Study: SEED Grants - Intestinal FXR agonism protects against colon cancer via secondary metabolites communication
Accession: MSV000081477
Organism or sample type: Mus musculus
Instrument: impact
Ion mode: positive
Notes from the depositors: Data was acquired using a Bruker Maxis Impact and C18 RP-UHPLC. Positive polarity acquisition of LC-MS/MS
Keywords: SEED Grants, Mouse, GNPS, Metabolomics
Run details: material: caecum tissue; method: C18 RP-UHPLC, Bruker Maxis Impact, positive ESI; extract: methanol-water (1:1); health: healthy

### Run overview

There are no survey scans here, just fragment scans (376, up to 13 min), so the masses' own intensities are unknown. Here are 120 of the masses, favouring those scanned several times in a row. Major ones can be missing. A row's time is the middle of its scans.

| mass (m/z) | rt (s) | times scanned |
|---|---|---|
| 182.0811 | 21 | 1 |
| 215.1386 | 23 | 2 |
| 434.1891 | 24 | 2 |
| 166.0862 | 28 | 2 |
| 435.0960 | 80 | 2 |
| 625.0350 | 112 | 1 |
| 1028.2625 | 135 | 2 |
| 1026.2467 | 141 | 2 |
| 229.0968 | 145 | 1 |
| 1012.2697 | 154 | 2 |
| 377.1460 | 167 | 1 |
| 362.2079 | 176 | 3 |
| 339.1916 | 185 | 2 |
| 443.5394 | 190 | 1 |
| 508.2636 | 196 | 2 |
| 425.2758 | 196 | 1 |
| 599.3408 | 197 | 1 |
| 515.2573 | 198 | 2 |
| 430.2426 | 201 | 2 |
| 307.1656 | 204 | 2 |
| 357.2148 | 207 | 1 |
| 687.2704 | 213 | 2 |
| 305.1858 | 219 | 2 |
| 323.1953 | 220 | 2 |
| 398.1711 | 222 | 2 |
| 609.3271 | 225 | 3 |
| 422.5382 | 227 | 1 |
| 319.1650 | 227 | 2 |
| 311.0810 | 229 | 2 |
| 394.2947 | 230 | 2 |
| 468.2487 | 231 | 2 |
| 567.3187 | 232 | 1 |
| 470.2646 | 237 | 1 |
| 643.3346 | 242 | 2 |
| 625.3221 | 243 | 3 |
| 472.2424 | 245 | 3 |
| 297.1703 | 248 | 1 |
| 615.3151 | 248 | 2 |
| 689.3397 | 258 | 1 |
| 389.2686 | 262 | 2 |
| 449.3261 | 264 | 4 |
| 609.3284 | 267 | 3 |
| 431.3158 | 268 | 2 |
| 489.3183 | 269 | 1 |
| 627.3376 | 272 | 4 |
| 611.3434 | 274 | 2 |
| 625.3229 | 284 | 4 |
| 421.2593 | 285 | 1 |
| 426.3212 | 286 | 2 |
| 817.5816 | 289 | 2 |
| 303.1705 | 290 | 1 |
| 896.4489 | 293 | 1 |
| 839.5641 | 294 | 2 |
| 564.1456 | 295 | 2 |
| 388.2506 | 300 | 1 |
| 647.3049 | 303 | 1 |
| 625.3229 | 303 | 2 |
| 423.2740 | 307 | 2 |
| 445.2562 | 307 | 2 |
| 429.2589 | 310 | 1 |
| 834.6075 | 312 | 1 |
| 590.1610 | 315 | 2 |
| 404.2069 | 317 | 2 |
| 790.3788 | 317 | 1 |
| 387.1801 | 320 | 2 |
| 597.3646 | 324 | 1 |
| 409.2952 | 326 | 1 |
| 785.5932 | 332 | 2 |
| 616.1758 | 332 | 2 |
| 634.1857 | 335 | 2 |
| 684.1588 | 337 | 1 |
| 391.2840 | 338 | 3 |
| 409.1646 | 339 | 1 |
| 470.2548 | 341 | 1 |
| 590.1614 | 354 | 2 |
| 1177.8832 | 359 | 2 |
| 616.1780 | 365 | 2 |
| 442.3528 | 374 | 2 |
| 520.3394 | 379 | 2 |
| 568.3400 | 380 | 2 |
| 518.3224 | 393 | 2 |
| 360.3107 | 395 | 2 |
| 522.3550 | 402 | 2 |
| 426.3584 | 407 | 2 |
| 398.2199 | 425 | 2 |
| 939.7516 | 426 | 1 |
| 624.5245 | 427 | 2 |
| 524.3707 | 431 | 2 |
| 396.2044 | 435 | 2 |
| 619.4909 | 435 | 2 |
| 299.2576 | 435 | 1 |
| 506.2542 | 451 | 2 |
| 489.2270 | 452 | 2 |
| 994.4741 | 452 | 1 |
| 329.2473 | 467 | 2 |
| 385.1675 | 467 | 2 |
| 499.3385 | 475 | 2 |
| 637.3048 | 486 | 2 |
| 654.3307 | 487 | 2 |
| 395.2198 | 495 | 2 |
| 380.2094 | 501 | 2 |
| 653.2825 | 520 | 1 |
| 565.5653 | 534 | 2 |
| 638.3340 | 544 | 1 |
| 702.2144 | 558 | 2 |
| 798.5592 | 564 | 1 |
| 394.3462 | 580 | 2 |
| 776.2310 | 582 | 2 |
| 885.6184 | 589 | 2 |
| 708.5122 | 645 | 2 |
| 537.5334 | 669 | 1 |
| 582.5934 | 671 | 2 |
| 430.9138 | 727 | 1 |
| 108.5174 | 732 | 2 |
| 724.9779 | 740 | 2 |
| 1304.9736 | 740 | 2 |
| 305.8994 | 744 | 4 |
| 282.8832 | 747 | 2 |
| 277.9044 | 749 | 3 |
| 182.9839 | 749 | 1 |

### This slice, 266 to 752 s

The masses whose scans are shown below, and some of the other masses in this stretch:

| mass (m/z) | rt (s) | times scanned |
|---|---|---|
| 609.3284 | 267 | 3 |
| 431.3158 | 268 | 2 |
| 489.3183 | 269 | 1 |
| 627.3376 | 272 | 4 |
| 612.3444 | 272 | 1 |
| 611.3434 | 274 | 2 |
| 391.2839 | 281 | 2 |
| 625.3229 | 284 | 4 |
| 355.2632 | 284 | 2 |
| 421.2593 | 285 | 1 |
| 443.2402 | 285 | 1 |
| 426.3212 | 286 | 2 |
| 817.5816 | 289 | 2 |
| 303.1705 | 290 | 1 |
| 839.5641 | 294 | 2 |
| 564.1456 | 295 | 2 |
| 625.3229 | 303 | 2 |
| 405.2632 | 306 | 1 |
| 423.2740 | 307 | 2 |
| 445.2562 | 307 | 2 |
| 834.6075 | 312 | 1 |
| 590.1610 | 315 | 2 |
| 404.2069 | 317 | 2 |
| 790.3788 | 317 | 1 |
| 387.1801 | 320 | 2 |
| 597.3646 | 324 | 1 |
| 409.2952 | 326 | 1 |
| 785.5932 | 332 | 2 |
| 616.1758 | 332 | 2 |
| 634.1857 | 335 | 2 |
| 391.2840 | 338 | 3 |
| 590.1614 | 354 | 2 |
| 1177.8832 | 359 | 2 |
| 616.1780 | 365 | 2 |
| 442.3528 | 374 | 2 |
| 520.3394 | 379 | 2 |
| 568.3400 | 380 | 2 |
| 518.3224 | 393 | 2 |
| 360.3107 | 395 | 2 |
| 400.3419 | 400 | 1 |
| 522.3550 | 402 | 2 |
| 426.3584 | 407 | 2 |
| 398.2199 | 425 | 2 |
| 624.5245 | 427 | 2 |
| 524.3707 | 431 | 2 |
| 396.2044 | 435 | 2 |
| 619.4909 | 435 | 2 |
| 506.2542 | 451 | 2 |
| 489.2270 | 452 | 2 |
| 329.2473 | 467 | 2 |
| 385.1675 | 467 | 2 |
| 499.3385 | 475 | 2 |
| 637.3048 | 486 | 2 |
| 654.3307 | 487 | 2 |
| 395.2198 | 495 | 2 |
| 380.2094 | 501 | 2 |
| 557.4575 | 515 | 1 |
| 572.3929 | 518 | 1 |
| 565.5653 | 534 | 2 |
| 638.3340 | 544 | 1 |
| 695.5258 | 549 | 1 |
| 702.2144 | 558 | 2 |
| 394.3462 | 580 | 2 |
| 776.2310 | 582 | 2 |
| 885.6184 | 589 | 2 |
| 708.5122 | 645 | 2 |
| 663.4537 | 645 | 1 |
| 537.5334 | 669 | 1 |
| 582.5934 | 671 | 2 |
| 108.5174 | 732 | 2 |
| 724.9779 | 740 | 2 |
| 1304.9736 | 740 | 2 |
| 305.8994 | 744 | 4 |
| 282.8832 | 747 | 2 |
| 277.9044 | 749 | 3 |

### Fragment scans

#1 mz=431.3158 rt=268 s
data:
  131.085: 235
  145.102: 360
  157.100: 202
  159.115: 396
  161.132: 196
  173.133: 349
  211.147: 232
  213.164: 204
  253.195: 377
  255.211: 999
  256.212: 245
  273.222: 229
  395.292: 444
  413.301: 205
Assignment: Ion C27H43O4+, likely [M+H-2H2O]+ of C27H46O6; structure open. Class: Steroids and steroid derivatives.
Peak assignments: 131.085: C10H11+; 145.102: C11H13+; 157.100: C12H13+; 161.132: C12H17+; 173.133: C13H17+; 213.164: C16H21+; 253.195: C19H25+; 255.211: C19H27+; 273.222: C19H29O+; 395.292: C27H39O2+

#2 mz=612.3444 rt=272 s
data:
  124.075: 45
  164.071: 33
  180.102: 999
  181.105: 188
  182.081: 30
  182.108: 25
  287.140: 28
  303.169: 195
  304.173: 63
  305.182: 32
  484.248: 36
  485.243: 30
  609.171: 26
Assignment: Tentative composition C33H47N4O7+. The selected precursor is its M+1 isotope peak.

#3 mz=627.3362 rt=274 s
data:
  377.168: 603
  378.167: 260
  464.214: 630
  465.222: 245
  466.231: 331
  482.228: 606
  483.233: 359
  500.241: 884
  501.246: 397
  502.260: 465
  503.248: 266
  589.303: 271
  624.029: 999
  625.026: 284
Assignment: Ion C33H47N4O8+, likely [M+H]+ of C33H46N4O8; structure open. This scan alone may not settle the call.
Peak assignments: 464.214: C23H32N2O8+•; 465.222: C23H33N2O8+; 466.231: C26H32N3O5+; 482.228: C26H32N3O6+; 500.241: C31H34NO5+; 502.260: C31H36NO5+; 503.248: C25H35N4O7+

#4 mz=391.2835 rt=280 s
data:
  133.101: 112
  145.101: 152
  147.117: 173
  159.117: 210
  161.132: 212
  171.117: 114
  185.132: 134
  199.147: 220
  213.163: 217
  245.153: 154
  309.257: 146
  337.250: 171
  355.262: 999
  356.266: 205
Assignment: [M+H-H2O]+ of cholic acid (C24H40O5); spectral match. CC(CCC(=O)O)C1CCC2C3C(O)CC4CC(O)CCC4(C)C3CC(O)C12C Could also be 1,3,12-Trihydroxycholan-24-oic acid (CC(CCC(=O)O)C1CCC2C3CCC4CC(O)CC(O)C4(C)C3CC(O)C12C).
Peak assignments: 133.101: C10H13+; 145.101: C11H13+; 147.117: C11H15+; 159.117: C12H15+; 161.132: C12H17+; 171.117: C13H15+; 185.132: C14H17+; 199.147: C15H19+; 213.163: C16H21+; 245.153: C16H21O2+; 309.257: C23H33+; 355.262: C24H35O2+

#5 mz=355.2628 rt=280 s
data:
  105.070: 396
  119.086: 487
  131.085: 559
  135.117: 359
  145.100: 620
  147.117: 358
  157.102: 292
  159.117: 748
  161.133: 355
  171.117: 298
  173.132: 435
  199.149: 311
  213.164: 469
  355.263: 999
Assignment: Composition C24H35O2+; not identified further. Class: Steroids and steroid derivatives.
Peak assignments: 105.070: C8H9+; 119.086: C9H11+; 131.085: C10H11+; 135.117: C10H15+; 145.100: C11H13+; 147.117: C11H15+; 157.102: C12H13+; 159.117: C12H15+; 161.133: C12H17+; 171.117: C13H15+; 173.132: C13H17+; 213.164: C16H21+; 355.263: C24H35O2+ precursor

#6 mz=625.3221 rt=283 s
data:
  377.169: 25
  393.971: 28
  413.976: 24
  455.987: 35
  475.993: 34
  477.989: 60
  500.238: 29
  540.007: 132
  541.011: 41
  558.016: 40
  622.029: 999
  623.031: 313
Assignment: Tentative composition C33H45N4O8+. Another ion of the same compound would help confirm this. Much of the strong signal is not assigned to this ion.

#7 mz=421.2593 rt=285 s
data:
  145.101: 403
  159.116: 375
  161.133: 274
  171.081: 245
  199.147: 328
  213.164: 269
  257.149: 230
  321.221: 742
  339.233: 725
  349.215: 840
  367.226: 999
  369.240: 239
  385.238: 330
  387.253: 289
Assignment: Ion C24H37O6+, likely [M+H]+ of C24H36O6; structure open. Class: Steroids and steroid derivatives.
Peak assignments: 145.101: C11H13+; 159.116: C12H15+; 161.133: C12H17+; 171.081: C12H11O+; 199.147: C15H19+; 321.221: C23H29O+; 339.233: C23H31O2+; 349.215: C24H29O2+; 367.226: C24H31O3+

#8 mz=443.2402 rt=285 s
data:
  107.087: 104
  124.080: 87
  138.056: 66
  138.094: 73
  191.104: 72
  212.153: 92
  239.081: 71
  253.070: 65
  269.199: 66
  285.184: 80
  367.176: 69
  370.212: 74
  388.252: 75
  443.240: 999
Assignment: Comes out with scan 7, and together they fit one molecule, C24H36O6, as [M+H]+ there and [M+Na]+ here. The ion is then C24H36NaO6+.

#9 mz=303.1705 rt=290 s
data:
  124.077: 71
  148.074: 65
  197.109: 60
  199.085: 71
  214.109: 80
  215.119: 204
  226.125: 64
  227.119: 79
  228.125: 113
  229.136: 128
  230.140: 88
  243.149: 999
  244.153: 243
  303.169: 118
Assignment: Ion C17H23N2O3+, likely [M+H]+ of C17H22N2O3; structure open. This scan alone may not settle the call.
Peak assignments: 228.125: C14H16N2O+•; 243.149: C15H19N2O+; 303.169: C17H23N2O3+ precursor

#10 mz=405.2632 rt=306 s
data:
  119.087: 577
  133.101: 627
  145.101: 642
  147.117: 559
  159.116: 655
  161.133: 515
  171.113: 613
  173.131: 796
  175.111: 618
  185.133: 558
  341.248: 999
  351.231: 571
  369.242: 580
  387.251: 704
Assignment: Composition C24H37O5+; not identified further. Class: Steroids and steroid derivatives.
Peak assignments: 133.101: C10H13+; 145.101: C11H13+; 147.117: C11H15+; 159.116: C12H15+; 173.131: C13H17+; 175.111: C12H15O+; 341.248: C23H33O2+; 351.231: C24H31O2+; 369.242: C24H33O3+; 387.251: C24H35O4+

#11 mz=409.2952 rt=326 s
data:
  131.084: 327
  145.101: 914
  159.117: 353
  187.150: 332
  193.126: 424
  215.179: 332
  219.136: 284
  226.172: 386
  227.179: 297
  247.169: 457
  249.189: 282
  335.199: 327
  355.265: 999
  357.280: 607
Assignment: By mass alone: 159.117 C12H15+, 145.101 C11H13+.

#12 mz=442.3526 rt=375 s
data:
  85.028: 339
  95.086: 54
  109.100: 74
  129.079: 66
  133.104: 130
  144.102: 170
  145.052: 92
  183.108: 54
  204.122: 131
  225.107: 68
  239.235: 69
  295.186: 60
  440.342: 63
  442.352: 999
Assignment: Lipid: CAR 18:1;O (C25H47NO5, [M+H]+).
Peak assignments: 85.028: C4H5O2+; 95.086: C7H11+; 109.100: C8H13+; 144.102: C7H14NO2+; 145.052: C9H7NO+•; 442.352: C25H48NO5+ precursor

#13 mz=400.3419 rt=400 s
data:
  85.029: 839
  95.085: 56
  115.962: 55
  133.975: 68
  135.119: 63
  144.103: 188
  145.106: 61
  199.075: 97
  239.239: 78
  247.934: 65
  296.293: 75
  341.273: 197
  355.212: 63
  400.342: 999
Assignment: Composition C23H46NO4+; not identified further. Class: Fatty Acyls.
Peak assignments: 85.029: C4H5O2+; 95.085: C7H11+; 296.293: C19H38NO+; 400.342: C23H46NO4+ precursor

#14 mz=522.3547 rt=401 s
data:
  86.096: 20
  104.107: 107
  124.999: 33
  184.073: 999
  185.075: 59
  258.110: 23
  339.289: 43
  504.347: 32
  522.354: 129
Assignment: Fragments are those of a lysophosphatidylcholine. Mass fits LPC 18:1, C26H52NO7P, as [M+H]+.
Peak assignments: 104.107: C5H14NO+; 184.073: C5H15NO4P+; 339.289: C21H39O3+; 522.354: C26H53NO7P+ precursor

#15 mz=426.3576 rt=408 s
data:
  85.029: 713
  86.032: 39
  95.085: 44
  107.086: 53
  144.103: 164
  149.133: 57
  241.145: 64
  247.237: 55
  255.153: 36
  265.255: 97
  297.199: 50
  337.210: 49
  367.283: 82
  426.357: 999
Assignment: Composition C25H48NO4+; not identified further. Class: Fatty Acyls.
Peak assignments: 85.029: C4H5O2+; 95.085: C7H11+; 107.086: C8H11+; 149.133: C11H17+; 367.283: C22H39O4+; 426.357: C25H48NO4+ precursor

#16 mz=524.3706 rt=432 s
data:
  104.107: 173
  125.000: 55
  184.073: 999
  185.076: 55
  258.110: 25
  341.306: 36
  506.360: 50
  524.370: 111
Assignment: LPC 18:0, C26H54NO7P, [M+H]+; lysophosphatidylcholine by its class-specific fragments. The spectrum gives chain length, not branching or attachment site.
Peak assignments: 104.107: C5H14NO+; 125.000: C2H6O4P+; 184.073: C5H15NO4P+; 506.360: C26H53NO6P+; 524.370: C26H55NO7P+ precursor

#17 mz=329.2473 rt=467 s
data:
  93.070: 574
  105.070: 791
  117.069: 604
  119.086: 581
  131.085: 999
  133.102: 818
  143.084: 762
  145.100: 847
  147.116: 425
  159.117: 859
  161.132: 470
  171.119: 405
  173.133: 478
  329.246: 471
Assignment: Composition C22H33O2+; not identified further. Class: Fatty Acyls.
Peak assignments: 93.070: C7H9+; 105.070: C8H9+; 117.069: C9H9+; 119.086: C9H11+; 131.085: C10H11+; 133.102: C10H13+; 145.100: C11H13+; 147.116: C11H15+; 159.117: C12H15+; 161.132: C12H17+; 173.133: C13H17+; 329.246: C22H33O2+ precursor

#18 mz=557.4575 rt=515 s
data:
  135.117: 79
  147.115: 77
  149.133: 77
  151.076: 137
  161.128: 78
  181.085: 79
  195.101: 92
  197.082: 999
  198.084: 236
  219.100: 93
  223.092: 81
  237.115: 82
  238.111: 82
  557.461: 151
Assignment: Tentative composition C36H61O4+. This scan alone may not settle the call.

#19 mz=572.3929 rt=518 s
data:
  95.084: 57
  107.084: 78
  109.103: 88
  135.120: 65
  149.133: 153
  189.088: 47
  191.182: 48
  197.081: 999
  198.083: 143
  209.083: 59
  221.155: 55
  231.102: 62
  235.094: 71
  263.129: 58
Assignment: Composition C34H54NO6+; not identified further.
Peak assignments: 107.084: C8H11+; 197.081: C10H13O4+

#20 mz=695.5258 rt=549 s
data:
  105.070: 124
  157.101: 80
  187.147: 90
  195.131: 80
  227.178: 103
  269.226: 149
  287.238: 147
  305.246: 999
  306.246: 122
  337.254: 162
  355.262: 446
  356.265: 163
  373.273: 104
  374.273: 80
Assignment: [M+H]+ of C44H70O6; a weak lead is cholic acid-C20:4, CCCCCC=CCC=CCC=CCC=CCCCC(=O)OC1CCC2(C)C(C1)CC(O)C1C2CC(O)C2(C)C(C(C)CCC(=O)O)CCC12 or something close to it. Class: Steroids and steroid derivatives.
Peak assignments: 105.070: C8H9+; 157.101: C12H13+; 187.147: C14H19+; 269.226: C20H29+; 305.246: C20H33O2+; 355.262: C24H35O2+; 373.273: C24H37O3+
Structure candidates for C44H70O6 [M+H]+, most likely first: cholic acid-C20:4, CCCCCC=CCC=CCC=CCC=CCCCC(=O)OC1CCC2(C)C(C1)CC(O)C1C2CC(O)C2(C)C(C(C)CCC(=O)O)CCC12 0.15; not listed 0.85

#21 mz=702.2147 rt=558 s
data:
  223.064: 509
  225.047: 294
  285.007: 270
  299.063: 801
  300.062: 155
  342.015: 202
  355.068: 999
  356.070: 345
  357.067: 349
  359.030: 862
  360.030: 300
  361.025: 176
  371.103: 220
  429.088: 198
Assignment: Reads as siloxane background ion.

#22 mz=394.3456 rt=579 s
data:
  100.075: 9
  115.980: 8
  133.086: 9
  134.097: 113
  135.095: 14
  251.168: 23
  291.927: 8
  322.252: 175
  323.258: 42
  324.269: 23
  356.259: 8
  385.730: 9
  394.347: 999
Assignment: Likely DODPA, CC(C)(C)CC(C)(C)c1ccc(Nc2ccc(C(C)(C)CC(C)(C)C)cc2)cc1 (C28H43N, [M+H]+). Class: Benzene and substituted derivatives. This scan alone may not settle the call.
Peak assignments: 134.097: C9H12N+; 322.252: C23H32N+ (*C(C)(C)c1ccc(Nc2ccc(C(C)(C)CC(C)(C)C)cc2)cc1); 324.269: C23H34N+ (*C(C)(C)c1ccc(Nc2ccc(C(C)(C)CC(C)(C)C)cc2)cc1); 394.347: C28H44N+ precursor
Structure candidates for C28H43N [M+H]+, most likely first: DODPA, CC(C)(C)CC(C)(C)c1ccc(Nc2ccc(C(C)(C)CC(C)(C)C)cc2)cc1 0.72; CCC(C)CC(C)(C)c1ccc(Nc2ccc(C(C)(C)CC(C)(C)C)cc2)cc1 0.05; not listed 0.23

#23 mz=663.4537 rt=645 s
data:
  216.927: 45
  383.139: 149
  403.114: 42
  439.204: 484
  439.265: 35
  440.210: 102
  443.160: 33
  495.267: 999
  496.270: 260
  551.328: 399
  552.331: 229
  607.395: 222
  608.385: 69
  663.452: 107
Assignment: Level 2: Tris(2,4-di-tert-butylphenyl)phosphate | C42H63O4P | [M+H]+ | CC(C)(C)c1ccc(OP(=O)(Oc2ccc(C(C)(C)C)cc2C(C)(C)C)Oc2ccc(C(C)(C)C)cc2C(C)(C)C)c(C(C)(C)C)c1.
Peak assignments: 383.139: C22H24O4P+; 439.204: C26H32O4P+; 551.328: C34H48O4P+; 663.452: C42H64O4P+ precursor

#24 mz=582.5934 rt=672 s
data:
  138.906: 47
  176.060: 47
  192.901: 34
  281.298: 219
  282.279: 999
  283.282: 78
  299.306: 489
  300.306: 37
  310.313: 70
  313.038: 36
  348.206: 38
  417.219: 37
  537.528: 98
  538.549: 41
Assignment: [M+NH4]+ of C36H72N2O2; a weak lead is N-[2-(hexadecanoylamino)ethyl]octadecanamide, CCCCCCCCCCCCCCCCCC(=O)NCCNC(=O)CCCCCCCCCCCCCCC or something close to it. This scan alone may not settle the call.
Peak assignments: 282.279: C18H36NO+; 299.306: C18H39N2O+

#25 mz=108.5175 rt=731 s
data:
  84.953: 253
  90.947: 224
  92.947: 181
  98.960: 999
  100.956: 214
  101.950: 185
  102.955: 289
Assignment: Reads as inorganic or metal-containing ion.

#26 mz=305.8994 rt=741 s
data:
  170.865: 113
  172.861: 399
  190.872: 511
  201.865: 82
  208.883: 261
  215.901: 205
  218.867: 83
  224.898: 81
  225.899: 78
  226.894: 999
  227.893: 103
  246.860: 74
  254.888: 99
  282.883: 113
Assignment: Reads as inorganic or metal-containing ion.

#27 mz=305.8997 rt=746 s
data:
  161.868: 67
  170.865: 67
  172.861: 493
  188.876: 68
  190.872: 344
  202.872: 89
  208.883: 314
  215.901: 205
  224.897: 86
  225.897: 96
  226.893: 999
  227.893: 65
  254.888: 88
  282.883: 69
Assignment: Reads as inorganic or metal-containing ion.

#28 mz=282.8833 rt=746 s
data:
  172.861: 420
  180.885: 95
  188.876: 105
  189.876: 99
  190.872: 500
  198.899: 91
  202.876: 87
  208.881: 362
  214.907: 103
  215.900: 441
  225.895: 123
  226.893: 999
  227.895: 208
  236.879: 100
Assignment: Reads as inorganic or metal-containing ion.

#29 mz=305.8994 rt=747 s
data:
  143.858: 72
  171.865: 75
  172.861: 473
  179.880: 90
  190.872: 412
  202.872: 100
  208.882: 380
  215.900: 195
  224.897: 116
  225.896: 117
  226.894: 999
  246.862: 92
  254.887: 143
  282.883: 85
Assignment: Reads as inorganic or metal-containing ion.

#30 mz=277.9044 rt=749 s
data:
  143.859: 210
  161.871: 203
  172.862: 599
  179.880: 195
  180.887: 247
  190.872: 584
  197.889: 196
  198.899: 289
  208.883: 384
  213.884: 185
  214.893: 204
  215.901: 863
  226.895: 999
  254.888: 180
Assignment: Reads as inorganic or metal-containing ion.

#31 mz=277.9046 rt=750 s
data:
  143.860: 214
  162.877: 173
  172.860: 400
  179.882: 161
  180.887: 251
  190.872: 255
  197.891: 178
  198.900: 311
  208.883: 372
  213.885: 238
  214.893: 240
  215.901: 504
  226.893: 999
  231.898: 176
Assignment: Reads as inorganic or metal-containing ion.

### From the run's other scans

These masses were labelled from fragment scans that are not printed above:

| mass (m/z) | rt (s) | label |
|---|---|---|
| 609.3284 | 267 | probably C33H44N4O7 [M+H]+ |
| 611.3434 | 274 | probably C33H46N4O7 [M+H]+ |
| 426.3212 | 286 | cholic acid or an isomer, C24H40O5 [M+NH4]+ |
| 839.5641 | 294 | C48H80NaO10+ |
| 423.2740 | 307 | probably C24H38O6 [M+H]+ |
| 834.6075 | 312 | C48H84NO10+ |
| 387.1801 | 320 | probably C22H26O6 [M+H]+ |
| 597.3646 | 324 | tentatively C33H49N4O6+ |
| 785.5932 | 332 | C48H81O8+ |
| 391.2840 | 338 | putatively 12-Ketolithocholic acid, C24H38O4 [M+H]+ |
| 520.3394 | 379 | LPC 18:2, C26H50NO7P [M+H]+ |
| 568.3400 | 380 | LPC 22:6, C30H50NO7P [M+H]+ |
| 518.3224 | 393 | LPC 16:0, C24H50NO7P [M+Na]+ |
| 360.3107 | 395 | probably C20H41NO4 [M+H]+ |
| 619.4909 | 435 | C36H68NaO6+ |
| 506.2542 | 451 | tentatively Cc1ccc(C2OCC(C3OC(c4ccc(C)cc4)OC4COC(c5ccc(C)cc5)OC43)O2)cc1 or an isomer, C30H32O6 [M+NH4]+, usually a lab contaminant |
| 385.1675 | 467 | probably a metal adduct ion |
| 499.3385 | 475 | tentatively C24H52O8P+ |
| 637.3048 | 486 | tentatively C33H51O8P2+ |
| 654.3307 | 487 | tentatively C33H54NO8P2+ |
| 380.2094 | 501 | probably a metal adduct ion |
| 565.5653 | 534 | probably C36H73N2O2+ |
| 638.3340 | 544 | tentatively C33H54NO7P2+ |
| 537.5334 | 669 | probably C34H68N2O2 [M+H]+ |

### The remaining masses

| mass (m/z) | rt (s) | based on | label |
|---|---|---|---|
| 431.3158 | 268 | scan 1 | probably C27H46O6 [M+H-2H2O]+ |
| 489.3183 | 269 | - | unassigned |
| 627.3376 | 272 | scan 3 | probably C33H46N4O8 [M+H]+ |
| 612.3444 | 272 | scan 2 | perhaps an isotope peak of C33H47N4O7+ |
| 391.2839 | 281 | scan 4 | putatively cholic acid or an isomer, C24H40O5 [M+H-H2O]+ |
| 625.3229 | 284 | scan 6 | tentatively C33H45N4O8+ (the spectrum may be mixed) |
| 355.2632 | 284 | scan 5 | C24H35O2+ |
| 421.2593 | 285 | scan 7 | probably C24H36O6 [M+H]+ |
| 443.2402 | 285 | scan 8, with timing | probably [M+Na]+ of the molecule that gives 421.2593 (C24H36O6) |
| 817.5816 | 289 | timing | probably [2M+H]+ of the molecule that gives 426.3212 (cholic acid or an isomer) |
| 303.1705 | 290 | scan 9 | probably C17H22N2O3 [M+H]+ |
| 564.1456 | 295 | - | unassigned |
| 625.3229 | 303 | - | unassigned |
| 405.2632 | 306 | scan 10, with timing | probably [M+H-H2O]+ of the molecule that gives 423.2740 (C24H38O6) |
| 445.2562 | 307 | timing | probably [M+Na]+ of the molecule that gives 423.2740 (C24H38O6) |
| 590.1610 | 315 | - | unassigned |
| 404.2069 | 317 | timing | probably [M+NH4]+ of the molecule that gives 387.1801 (C22H26O6) |
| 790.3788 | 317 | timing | probably [2M+NH4]+ of the molecule that gives 387.1801 (C22H26O6) |
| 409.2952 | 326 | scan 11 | unassigned |
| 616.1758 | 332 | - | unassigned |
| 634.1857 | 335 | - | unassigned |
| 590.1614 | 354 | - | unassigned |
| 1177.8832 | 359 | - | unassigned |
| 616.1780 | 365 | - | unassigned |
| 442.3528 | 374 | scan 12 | CAR 18:1;O, C25H47NO5 [M+H]+ |
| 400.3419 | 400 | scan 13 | C23H46NO4+ |
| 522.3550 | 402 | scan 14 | LPC 18:1, C26H52NO7P [M+H]+ |
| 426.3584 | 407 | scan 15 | C25H48NO4+ |
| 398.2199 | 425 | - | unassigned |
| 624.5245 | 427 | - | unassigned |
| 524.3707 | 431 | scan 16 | LPC 18:0, C26H54NO7P [M+H]+ |
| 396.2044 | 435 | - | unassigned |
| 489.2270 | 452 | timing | probably [M+H]+ of the molecule that gives 506.2542 (C30H32O6), usually a lab contaminant |
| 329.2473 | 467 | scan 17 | C22H33O2+ |
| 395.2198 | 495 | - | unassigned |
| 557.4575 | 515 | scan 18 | tentatively C36H61O4+ |
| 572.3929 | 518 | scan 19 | C34H54NO6+ |
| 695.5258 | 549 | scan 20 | tentatively cholic acid-C20:4 or an isomer, C44H70O6 [M+H]+ |
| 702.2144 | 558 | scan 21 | probably a siloxane background ion |
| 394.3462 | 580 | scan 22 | likely DODPA, C28H43N [M+H]+, usually a lab contaminant |
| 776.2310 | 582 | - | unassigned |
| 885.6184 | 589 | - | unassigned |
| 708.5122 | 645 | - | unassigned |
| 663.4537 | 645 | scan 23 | putatively Tris(2,4-di-tert-butylphenyl)phosphate, C42H63O4P [M+H]+, usually a lab contaminant |
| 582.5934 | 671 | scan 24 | tentatively N-[2-(hexadecanoylamino)ethyl]octadecanamide or an isomer, C36H72N2O2 [M+NH4]+, usually a lab contaminant |
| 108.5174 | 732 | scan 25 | probably an inorganic or metal-containing ion |
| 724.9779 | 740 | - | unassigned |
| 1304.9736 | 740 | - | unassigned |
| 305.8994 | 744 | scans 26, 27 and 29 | probably an inorganic or metal-containing ion |
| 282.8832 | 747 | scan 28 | probably an inorganic or metal-containing ion |
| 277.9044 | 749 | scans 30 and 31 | probably an inorganic or metal-containing ion |

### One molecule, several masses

- At 285 s, 2 masses probably come from one molecule, C24H36O6: 421.2593 [M+H]+ and 443.2402 [M+Na]+.
- At 286 s, 2 masses probably come from one molecule, cholic acid or an isomer (C24H40O5): 426.3212 [M+NH4]+ and 817.5816 [2M+H]+.
- At 307 s, 3 masses probably come from one molecule, C24H38O6: 423.2740 [M+H]+, 445.2562 [M+Na]+ and 405.2632 [M+H-H2O]+.
- At 320 s, 3 masses probably come from one molecule, C22H26O6: 387.1801 [M+H]+, 404.2069 [M+NH4]+ and 790.3788 [2M+NH4]+.
- At 451 s, 2 masses probably come from one molecule, tentatively Cc1ccc(C2OCC(C3OC(c4ccc(C)cc4)OC4COC(c5ccc(C)cc5)OC43)O2)cc1 or an isomer (C30H32O6), usually a lab contaminant: 506.2542 [M+NH4]+ and 489.2270 [M+H]+.